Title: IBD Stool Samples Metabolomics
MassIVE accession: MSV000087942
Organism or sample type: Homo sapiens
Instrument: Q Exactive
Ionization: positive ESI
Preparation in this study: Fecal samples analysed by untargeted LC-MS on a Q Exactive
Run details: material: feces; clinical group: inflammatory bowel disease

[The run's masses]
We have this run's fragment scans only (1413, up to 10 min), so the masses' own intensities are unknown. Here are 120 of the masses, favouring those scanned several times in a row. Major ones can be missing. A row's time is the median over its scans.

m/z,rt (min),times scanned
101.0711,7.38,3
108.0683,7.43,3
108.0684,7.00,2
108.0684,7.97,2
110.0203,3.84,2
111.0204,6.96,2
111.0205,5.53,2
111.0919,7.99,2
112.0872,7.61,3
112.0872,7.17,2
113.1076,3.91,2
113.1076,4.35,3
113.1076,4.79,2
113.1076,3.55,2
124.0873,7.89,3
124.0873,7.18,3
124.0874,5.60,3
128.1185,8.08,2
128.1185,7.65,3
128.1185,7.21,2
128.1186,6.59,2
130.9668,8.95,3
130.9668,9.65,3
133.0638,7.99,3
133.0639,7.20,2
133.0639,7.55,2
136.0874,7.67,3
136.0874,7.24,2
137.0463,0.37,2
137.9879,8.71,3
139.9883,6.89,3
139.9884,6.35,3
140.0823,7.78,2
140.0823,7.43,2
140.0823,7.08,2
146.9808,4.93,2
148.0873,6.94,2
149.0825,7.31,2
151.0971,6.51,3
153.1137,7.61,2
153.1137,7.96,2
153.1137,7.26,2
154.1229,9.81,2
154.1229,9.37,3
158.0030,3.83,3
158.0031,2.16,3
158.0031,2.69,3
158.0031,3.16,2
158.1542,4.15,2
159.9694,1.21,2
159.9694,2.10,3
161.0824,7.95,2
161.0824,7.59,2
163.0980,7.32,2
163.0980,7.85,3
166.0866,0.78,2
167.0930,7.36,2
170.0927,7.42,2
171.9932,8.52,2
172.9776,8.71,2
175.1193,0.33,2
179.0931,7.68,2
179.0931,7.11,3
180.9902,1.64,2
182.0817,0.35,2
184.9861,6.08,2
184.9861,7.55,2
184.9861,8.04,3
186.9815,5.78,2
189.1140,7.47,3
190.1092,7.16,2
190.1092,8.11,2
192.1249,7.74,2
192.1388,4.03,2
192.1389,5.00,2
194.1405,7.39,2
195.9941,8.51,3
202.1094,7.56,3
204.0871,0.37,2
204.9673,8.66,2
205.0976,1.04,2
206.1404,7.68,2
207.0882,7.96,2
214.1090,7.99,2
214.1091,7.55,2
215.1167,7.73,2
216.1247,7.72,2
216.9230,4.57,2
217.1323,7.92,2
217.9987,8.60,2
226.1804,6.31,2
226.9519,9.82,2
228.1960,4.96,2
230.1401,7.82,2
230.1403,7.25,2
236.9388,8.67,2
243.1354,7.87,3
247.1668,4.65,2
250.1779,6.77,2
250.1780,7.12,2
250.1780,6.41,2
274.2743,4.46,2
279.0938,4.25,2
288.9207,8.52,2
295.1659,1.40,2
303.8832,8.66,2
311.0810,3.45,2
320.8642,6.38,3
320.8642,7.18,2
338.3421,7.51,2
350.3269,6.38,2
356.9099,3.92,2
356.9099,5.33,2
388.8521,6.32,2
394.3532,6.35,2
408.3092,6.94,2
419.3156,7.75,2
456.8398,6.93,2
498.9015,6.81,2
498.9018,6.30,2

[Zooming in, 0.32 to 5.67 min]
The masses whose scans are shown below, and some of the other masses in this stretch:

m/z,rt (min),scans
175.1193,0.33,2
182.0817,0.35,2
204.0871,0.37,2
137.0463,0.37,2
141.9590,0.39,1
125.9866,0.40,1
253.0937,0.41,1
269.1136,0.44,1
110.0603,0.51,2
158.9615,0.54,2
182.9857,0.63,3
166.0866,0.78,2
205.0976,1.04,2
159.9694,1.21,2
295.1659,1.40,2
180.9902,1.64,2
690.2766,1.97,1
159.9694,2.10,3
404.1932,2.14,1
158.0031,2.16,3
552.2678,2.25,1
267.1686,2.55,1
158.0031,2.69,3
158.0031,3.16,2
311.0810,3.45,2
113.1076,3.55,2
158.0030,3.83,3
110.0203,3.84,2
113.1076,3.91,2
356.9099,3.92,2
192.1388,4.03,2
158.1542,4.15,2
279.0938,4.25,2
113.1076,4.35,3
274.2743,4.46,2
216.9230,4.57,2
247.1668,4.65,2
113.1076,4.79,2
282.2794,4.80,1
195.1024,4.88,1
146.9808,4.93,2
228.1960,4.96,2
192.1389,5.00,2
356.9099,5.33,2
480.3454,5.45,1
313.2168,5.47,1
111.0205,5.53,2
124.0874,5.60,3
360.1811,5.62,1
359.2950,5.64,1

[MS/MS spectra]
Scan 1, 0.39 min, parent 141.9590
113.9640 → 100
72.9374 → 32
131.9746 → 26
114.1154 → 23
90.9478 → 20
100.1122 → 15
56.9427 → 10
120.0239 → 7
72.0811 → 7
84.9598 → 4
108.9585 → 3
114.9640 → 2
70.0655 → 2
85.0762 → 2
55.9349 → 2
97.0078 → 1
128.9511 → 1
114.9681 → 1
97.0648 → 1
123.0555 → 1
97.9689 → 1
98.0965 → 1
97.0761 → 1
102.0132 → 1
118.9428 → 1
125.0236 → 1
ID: Likely inorganic or metal-containing ion. (p = 0.80)

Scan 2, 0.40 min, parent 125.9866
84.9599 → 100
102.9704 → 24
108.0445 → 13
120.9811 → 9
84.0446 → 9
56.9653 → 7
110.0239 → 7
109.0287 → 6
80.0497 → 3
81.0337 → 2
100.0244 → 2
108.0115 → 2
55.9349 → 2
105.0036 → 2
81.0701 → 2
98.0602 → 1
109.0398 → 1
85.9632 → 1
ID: Likely calcium adduct ion: CaC3H4NO2+. (p = 0.65)

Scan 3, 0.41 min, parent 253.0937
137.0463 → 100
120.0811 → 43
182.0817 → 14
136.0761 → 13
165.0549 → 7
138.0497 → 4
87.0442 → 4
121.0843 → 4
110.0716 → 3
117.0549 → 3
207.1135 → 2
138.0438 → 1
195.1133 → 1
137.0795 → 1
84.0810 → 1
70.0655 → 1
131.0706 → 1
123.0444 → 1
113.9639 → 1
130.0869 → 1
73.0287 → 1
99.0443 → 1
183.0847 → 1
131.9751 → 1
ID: Likely Deoxyinosine, O=c1[nH]cnc2c1ncn2C1CC(O)C(CO)O1 (C10H12N4O4, [M+H]+). (p = 0.75). Class: Purine nucleosides.
Chance of each structure for C10H12N4O4 [M+H]+:
- Deoxyinosine, O=c1[nH]cnc2c1ncn2C1CC(O)C(CO)O1 (0.75)
- other (0.25)
Annotated peaks:
- 120.0811 = C8H10N+
- 136.0761 = C8H10NO+
- 137.0463 = C5H5N4O+
- 182.0817 = C9H12NO3+ (loss of CHN3O)

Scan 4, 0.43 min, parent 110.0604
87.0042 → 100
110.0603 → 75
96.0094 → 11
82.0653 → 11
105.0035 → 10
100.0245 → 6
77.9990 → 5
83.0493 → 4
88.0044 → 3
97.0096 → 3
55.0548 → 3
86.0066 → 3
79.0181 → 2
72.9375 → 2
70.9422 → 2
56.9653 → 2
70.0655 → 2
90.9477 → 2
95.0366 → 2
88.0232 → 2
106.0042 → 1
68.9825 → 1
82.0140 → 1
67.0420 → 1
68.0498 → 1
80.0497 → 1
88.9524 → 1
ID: Ion formula probably C6H8NO+. This scan alone may not settle the call. Much of the strong signal is not assigned to this ion.

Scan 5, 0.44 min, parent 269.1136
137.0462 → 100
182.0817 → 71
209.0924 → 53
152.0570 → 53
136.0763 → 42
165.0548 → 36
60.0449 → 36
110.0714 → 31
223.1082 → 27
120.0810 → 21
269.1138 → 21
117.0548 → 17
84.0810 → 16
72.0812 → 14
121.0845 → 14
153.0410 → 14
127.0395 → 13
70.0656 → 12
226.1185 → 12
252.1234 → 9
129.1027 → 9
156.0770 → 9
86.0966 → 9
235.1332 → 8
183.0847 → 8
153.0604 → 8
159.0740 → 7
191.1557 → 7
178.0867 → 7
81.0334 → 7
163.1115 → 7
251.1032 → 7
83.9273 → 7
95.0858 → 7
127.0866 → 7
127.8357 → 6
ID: The ion is C12H17N2O5+. (p = 1.00). Class: Carboxylic acids and derivatives.
Annotated peaks:
- 60.0449 = C2H6NO+
- 70.0656 = C4H8N+
- 72.0812 = C4H10N+
- 81.0334 = C5H5O+
- 84.0810 = C5H10N+
- 86.0966 = C5H12N+
- 95.0858 = C7H11+
- 117.0548 = C5H9O3+
- 120.0810 = C8H10N+
- 127.0395 = C6H7O3+
- 127.0866 = C6H11N2O+
- 129.1027 = C6H13N2O+
- 136.0763 = C8H10NO+
- 163.1115 = C11H15O+
- 165.0548 = C9H9O3+
- 178.0867 = C10H12NO2+ (loss of C2H5NO3)
- 182.0817 = C9H12NO3+ (loss of C3H5NO2)
- 209.0924 = C10H13N2O3+ (loss of C2H4O2)
- 223.1082 = C11H15N2O3+ (loss of CH2O2)
- 251.1032 = C12H15N2O4+ (loss of H2O)
- 269.1138 = precursor

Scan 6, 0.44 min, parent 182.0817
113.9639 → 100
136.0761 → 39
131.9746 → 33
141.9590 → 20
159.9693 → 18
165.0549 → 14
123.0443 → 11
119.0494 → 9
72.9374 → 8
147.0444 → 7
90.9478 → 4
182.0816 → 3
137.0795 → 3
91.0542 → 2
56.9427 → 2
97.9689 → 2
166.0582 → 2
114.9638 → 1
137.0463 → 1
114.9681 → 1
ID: The ion is C9H12NO3+. Much of the strong signal is not assigned to this ion.

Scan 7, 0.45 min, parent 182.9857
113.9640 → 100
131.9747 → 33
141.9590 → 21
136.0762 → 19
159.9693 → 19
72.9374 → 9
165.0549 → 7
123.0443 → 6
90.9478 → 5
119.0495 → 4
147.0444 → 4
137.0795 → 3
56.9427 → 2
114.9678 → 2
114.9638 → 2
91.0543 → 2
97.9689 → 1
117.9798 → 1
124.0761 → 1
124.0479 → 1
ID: Likely iron adduct ion: FeC5H7N2O2+. (p = 0.77)

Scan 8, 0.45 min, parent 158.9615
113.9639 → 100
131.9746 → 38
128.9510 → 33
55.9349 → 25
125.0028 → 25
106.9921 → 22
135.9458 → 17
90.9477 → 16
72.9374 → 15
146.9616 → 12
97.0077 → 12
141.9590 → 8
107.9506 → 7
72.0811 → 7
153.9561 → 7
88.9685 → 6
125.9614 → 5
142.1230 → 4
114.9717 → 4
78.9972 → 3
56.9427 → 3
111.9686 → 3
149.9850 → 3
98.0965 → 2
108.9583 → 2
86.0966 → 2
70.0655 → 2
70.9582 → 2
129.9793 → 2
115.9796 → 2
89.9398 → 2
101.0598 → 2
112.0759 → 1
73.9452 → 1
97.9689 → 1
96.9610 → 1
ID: Likely salt cluster ion. (p = 0.80)

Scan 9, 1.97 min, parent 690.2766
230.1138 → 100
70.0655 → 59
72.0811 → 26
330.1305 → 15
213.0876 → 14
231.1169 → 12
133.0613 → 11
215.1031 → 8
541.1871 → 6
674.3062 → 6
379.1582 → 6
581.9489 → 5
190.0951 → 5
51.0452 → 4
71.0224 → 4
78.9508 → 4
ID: Ion C27H44N7O12S+, likely [M+H]+ of C27H43N7O12S; structure open. (p = 0.96).
Annotated peaks:
- 70.0655 = C4H8N+
- 72.0811 = C4H10N+
- 133.0613 = C4H9N2O3+
- 213.0876 = C9H13N2O4+
- 215.1031 = C9H15N2O4+
- 230.1138 = C9H16N3O4+

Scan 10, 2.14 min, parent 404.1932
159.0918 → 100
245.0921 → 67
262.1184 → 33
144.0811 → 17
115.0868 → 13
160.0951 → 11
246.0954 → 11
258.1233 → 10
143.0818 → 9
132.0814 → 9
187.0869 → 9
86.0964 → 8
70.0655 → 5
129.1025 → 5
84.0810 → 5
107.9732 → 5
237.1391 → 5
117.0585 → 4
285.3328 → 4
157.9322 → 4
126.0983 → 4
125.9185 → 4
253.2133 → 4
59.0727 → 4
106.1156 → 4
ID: Ion C19H26N5O5+, likely [M+H]+ of C19H25N5O5; structure open. (p = 0.97). Class: Polypeptides.
Chance of each structure for C19H25N5O5 [M+H]+:
- CC(N)C(=O)NC(C)C(=O)NC(Cc1c[nH]c2ccccc12)C(=O)NCC(=O)O (in silico) (0.22)
- other (0.78)
Annotated peaks:
- 70.0655 = C4H8N+
- 84.0810 = C5H10N+
- 86.0964 = C5H12N+
- 115.0868 = C5H11N2O+
- 129.1025 = C6H13N2O+
- 132.0814 = C9H10N+
- 143.0818 = C6H11N2O2+
- 144.0811 = C10H10N+
- 159.0918 = C10H11N2+
- 187.0869 = C11H11N2O+
- 237.1391 = C16H17N2+
- 245.0921 = C13H13N2O3+
- 258.1233 = C14H16N3O2+
- 262.1184 = C13H16N3O3+

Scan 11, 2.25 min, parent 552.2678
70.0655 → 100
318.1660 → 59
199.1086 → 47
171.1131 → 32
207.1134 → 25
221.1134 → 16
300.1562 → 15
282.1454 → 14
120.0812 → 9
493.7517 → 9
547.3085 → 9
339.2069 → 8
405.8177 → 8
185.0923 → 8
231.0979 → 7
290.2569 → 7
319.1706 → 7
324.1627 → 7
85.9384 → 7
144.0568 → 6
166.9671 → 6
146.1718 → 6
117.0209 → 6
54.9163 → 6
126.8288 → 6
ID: Ion C25H38N5O9+, likely [M+H]+ of C25H37N5O9; structure open. (p = 0.95). Class: Polypeptides.
Chance of each structure for C25H37N5O9 [M+H]+:
- CC(O)C(NC(=O)C(NC(=O)C1CCCN1C(=O)C(Cc1ccccc1)NC(=O)C(N)CO)C(C)O)C(=O)O (in silico) (0.20)
- other (0.80)
Annotated peaks:
- 70.0655 = C4H8N+
- 120.0812 = C8H10N+
- 144.0568 = C8H6N3+
- 171.1131 = C8H15N2O2+
- 185.0923 = C8H13N2O3+
- 199.1086 = C9H15N2O3+
- 207.1134 = C11H15N2O2+
- 221.1134 = C8H17N2O5+
- 231.0979 = C9H15N2O5+
- 282.1454 = C13H20N3O4+
- 300.1562 = C13H22N3O5+
- 318.1660 = C13H24N3O6+
- 339.2069 = C21H27N2O2+

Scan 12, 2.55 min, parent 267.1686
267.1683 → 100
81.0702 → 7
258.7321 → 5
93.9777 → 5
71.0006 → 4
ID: Ion C12H24N2NaO3+, likely [M+Na]+ of C12H24N2O3; structure open. (p = 0.92). Class: Carboxylic acids and derivatives. This ion alone may not settle the call.
Annotated peaks:
- 81.0702 = C6H9+
- 267.1683 = precursor

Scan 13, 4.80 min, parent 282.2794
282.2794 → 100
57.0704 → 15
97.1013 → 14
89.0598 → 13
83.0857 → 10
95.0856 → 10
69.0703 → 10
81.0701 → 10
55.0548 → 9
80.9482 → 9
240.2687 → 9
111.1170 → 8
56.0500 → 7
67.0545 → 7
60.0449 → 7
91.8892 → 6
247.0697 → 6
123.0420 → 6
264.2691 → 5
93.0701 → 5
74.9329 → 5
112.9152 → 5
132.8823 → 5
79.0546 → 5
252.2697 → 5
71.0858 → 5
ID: The ion is C18H36NO+. (p = 1.00).
Annotated peaks:
- 55.0548 = C4H7+
- 56.0500 = C3H6N+
- 57.0704 = C4H9+
- 60.0449 = C2H6NO+
- 67.0545 = C5H7+
- 69.0703 = C5H9+
- 71.0858 = C5H11+
- 79.0546 = C6H7+
- 81.0701 = C6H9+
- 83.0857 = C6H11+
- 93.0701 = C7H9+
- 95.0856 = C7H11+
- 97.1013 = C7H13+
- 111.1170 = C8H15+
- 240.2687 = C16H34N+ (loss of C2H2O)
- 252.2697 = C17H34N+ (loss of CH2O)
- 264.2691 = C18H34N+ (loss of H2O)
- 282.2794 = precursor

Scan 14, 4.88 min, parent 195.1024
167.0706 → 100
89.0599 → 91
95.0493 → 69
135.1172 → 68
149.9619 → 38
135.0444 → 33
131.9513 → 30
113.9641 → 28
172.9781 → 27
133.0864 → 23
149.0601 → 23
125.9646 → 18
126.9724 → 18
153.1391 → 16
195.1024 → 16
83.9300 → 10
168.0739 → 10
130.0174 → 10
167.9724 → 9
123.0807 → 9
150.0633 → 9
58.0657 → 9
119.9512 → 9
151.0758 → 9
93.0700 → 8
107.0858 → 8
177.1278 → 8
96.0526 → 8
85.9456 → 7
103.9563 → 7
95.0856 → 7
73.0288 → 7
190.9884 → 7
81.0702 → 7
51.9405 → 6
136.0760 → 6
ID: Ion C11H15O3+, likely [M+H]+ of C11H14O3; structure open. (p = 0.96).
Chance of each structure for C11H14O3 [M+H]+:
- Ethyl 4-ethoxybenzoate, CCOC(=O)c1ccc(OCC)cc1 (0.41)
- other (0.59)
Annotated peaks:
- 73.0288 = C3H5O2+
- 81.0702 = C6H9+
- 93.0700 = C7H9+
- 95.0493 = C6H7O+
- 95.0856 = C7H11+
- 107.0858 = C8H11+ (loss of C3H4O3)
- 123.0807 = C8H11O+ (loss of C3H4O2)
- 135.0444 = C8H7O2+ (loss of C3H8O)
- 149.0601 = C9H9O2+ (loss of C2H6O)
- 151.0758 = C9H11O2+ (loss of C2H4O)
- 167.0706 = C9H11O3+ (loss of C2H4)
- 195.1024 = precursor

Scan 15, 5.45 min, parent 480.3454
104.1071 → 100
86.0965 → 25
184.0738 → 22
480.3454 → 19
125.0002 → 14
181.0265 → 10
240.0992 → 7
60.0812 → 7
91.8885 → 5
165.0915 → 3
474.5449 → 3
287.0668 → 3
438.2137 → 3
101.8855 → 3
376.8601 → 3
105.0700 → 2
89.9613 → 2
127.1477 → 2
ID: The ion is C24H51NO6P+. (p = 1.00). Class: Glycerophospholipids.
Annotated peaks:
- 60.0812 = C3H10N+
- 86.0965 = C5H12N+
- 104.1071 = C5H14NO+
- 125.0002 = C2H6O4P+
- 181.0265 = C5H10O5P+
- 184.0738 = C5H15NO4P+
- 240.0992 = C8H19NO5P+
- 480.3454 = precursor

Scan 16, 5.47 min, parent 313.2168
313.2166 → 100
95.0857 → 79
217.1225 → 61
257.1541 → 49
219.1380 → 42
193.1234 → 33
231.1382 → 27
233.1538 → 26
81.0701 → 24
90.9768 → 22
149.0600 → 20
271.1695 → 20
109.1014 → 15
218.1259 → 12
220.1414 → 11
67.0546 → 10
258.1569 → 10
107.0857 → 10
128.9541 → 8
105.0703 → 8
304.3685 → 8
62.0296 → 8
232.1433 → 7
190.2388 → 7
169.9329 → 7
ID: The ion is C21H29O2+. (p = 1.00).
Annotated peaks:
- 67.0546 = C5H7+
- 81.0701 = C6H9+
- 95.0857 = C7H11+
- 105.0703 = C8H9+
- 107.0857 = C8H11+
- 109.1014 = C8H13+
- 149.0600 = C9H9O2+
- 193.1234 = C12H17O2+
- 217.1225 = C14H17O2+ (loss of C7H12)
- 219.1380 = C14H19O2+ (loss of C7H10)
- 231.1382 = C15H19O2+ (loss of C6H10)
- 233.1538 = C15H21O2+ (loss of C6H8)
- 257.1541 = C17H21O2+ (loss of C4H8)
- 271.1695 = C18H23O2+ (loss of C3H6)
- 313.2166 = precursor

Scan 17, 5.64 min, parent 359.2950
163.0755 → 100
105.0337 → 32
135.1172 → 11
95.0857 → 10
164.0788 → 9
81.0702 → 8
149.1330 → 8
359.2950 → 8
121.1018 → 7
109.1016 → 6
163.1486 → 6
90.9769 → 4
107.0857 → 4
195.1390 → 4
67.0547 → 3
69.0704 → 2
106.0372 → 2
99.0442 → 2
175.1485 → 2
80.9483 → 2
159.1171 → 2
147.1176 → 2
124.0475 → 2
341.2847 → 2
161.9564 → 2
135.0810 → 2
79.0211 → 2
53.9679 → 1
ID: The ion is C24H39O2+. (p = 0.98).
Annotated peaks:
- 81.0702 = C6H9+
- 95.0857 = C7H11+
- 105.0337 = C7H5O+
- 109.1016 = C8H13+
- 121.1018 = C9H13+
- 135.1172 = C10H15+
- 149.1330 = C11H17+
- 163.0755 = C10H11O2+
- 163.1486 = C12H19+
- 359.2950 = precursor

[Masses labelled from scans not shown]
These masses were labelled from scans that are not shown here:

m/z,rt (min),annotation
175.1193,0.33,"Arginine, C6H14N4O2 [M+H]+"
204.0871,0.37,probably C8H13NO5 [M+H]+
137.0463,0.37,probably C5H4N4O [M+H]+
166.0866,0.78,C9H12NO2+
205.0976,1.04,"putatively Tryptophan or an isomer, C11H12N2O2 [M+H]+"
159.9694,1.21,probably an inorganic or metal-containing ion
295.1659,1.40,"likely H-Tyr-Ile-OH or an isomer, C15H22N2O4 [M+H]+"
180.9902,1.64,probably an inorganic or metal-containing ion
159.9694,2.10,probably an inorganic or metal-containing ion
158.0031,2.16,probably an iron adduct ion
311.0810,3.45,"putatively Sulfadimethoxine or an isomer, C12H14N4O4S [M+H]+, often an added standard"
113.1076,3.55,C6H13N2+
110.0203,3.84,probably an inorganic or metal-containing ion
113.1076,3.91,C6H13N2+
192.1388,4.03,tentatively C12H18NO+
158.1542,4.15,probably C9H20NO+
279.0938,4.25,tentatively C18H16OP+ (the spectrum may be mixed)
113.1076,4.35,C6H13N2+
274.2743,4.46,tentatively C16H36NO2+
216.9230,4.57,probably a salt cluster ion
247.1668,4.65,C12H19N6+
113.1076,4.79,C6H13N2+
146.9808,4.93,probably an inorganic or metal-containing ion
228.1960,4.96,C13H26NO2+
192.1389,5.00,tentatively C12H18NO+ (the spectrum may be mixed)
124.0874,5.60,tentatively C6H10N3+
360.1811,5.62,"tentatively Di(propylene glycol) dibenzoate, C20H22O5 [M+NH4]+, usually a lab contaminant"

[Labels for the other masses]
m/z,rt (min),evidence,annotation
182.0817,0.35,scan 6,probably C9H12NO3+ (the spectrum may be mixed)
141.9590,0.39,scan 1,probably an inorganic or metal-containing ion
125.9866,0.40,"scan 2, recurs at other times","probably a calcium adduct ion (perhaps background, or a peak's tail)"
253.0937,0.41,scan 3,"likely Deoxyinosine, C10H12N4O4 [M+H]+"
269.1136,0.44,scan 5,C12H17N2O5+
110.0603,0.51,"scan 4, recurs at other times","tentatively C6H8NO+ (the spectrum may be mixed) (perhaps background, or a peak's tail)"
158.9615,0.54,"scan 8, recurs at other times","probably a salt cluster ion (perhaps background, or a peak's tail)"
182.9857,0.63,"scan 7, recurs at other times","probably an iron adduct ion (perhaps background, or a peak's tail)"
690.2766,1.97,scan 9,probably C27H43N7O12S [M+H]+
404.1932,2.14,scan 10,probably C19H25N5O5 [M+H]+
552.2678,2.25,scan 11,probably C25H37N5O9 [M+H]+
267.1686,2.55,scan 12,probably C12H24N2O3 [M+Na]+
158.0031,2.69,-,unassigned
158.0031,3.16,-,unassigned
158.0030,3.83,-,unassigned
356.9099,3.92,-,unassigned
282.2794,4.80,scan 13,C18H36NO+
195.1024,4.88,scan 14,probably C11H14O3 [M+H]+
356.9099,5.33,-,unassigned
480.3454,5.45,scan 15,C24H51NO6P+
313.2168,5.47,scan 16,C21H29O2+
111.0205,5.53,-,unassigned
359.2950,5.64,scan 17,C24H39O2+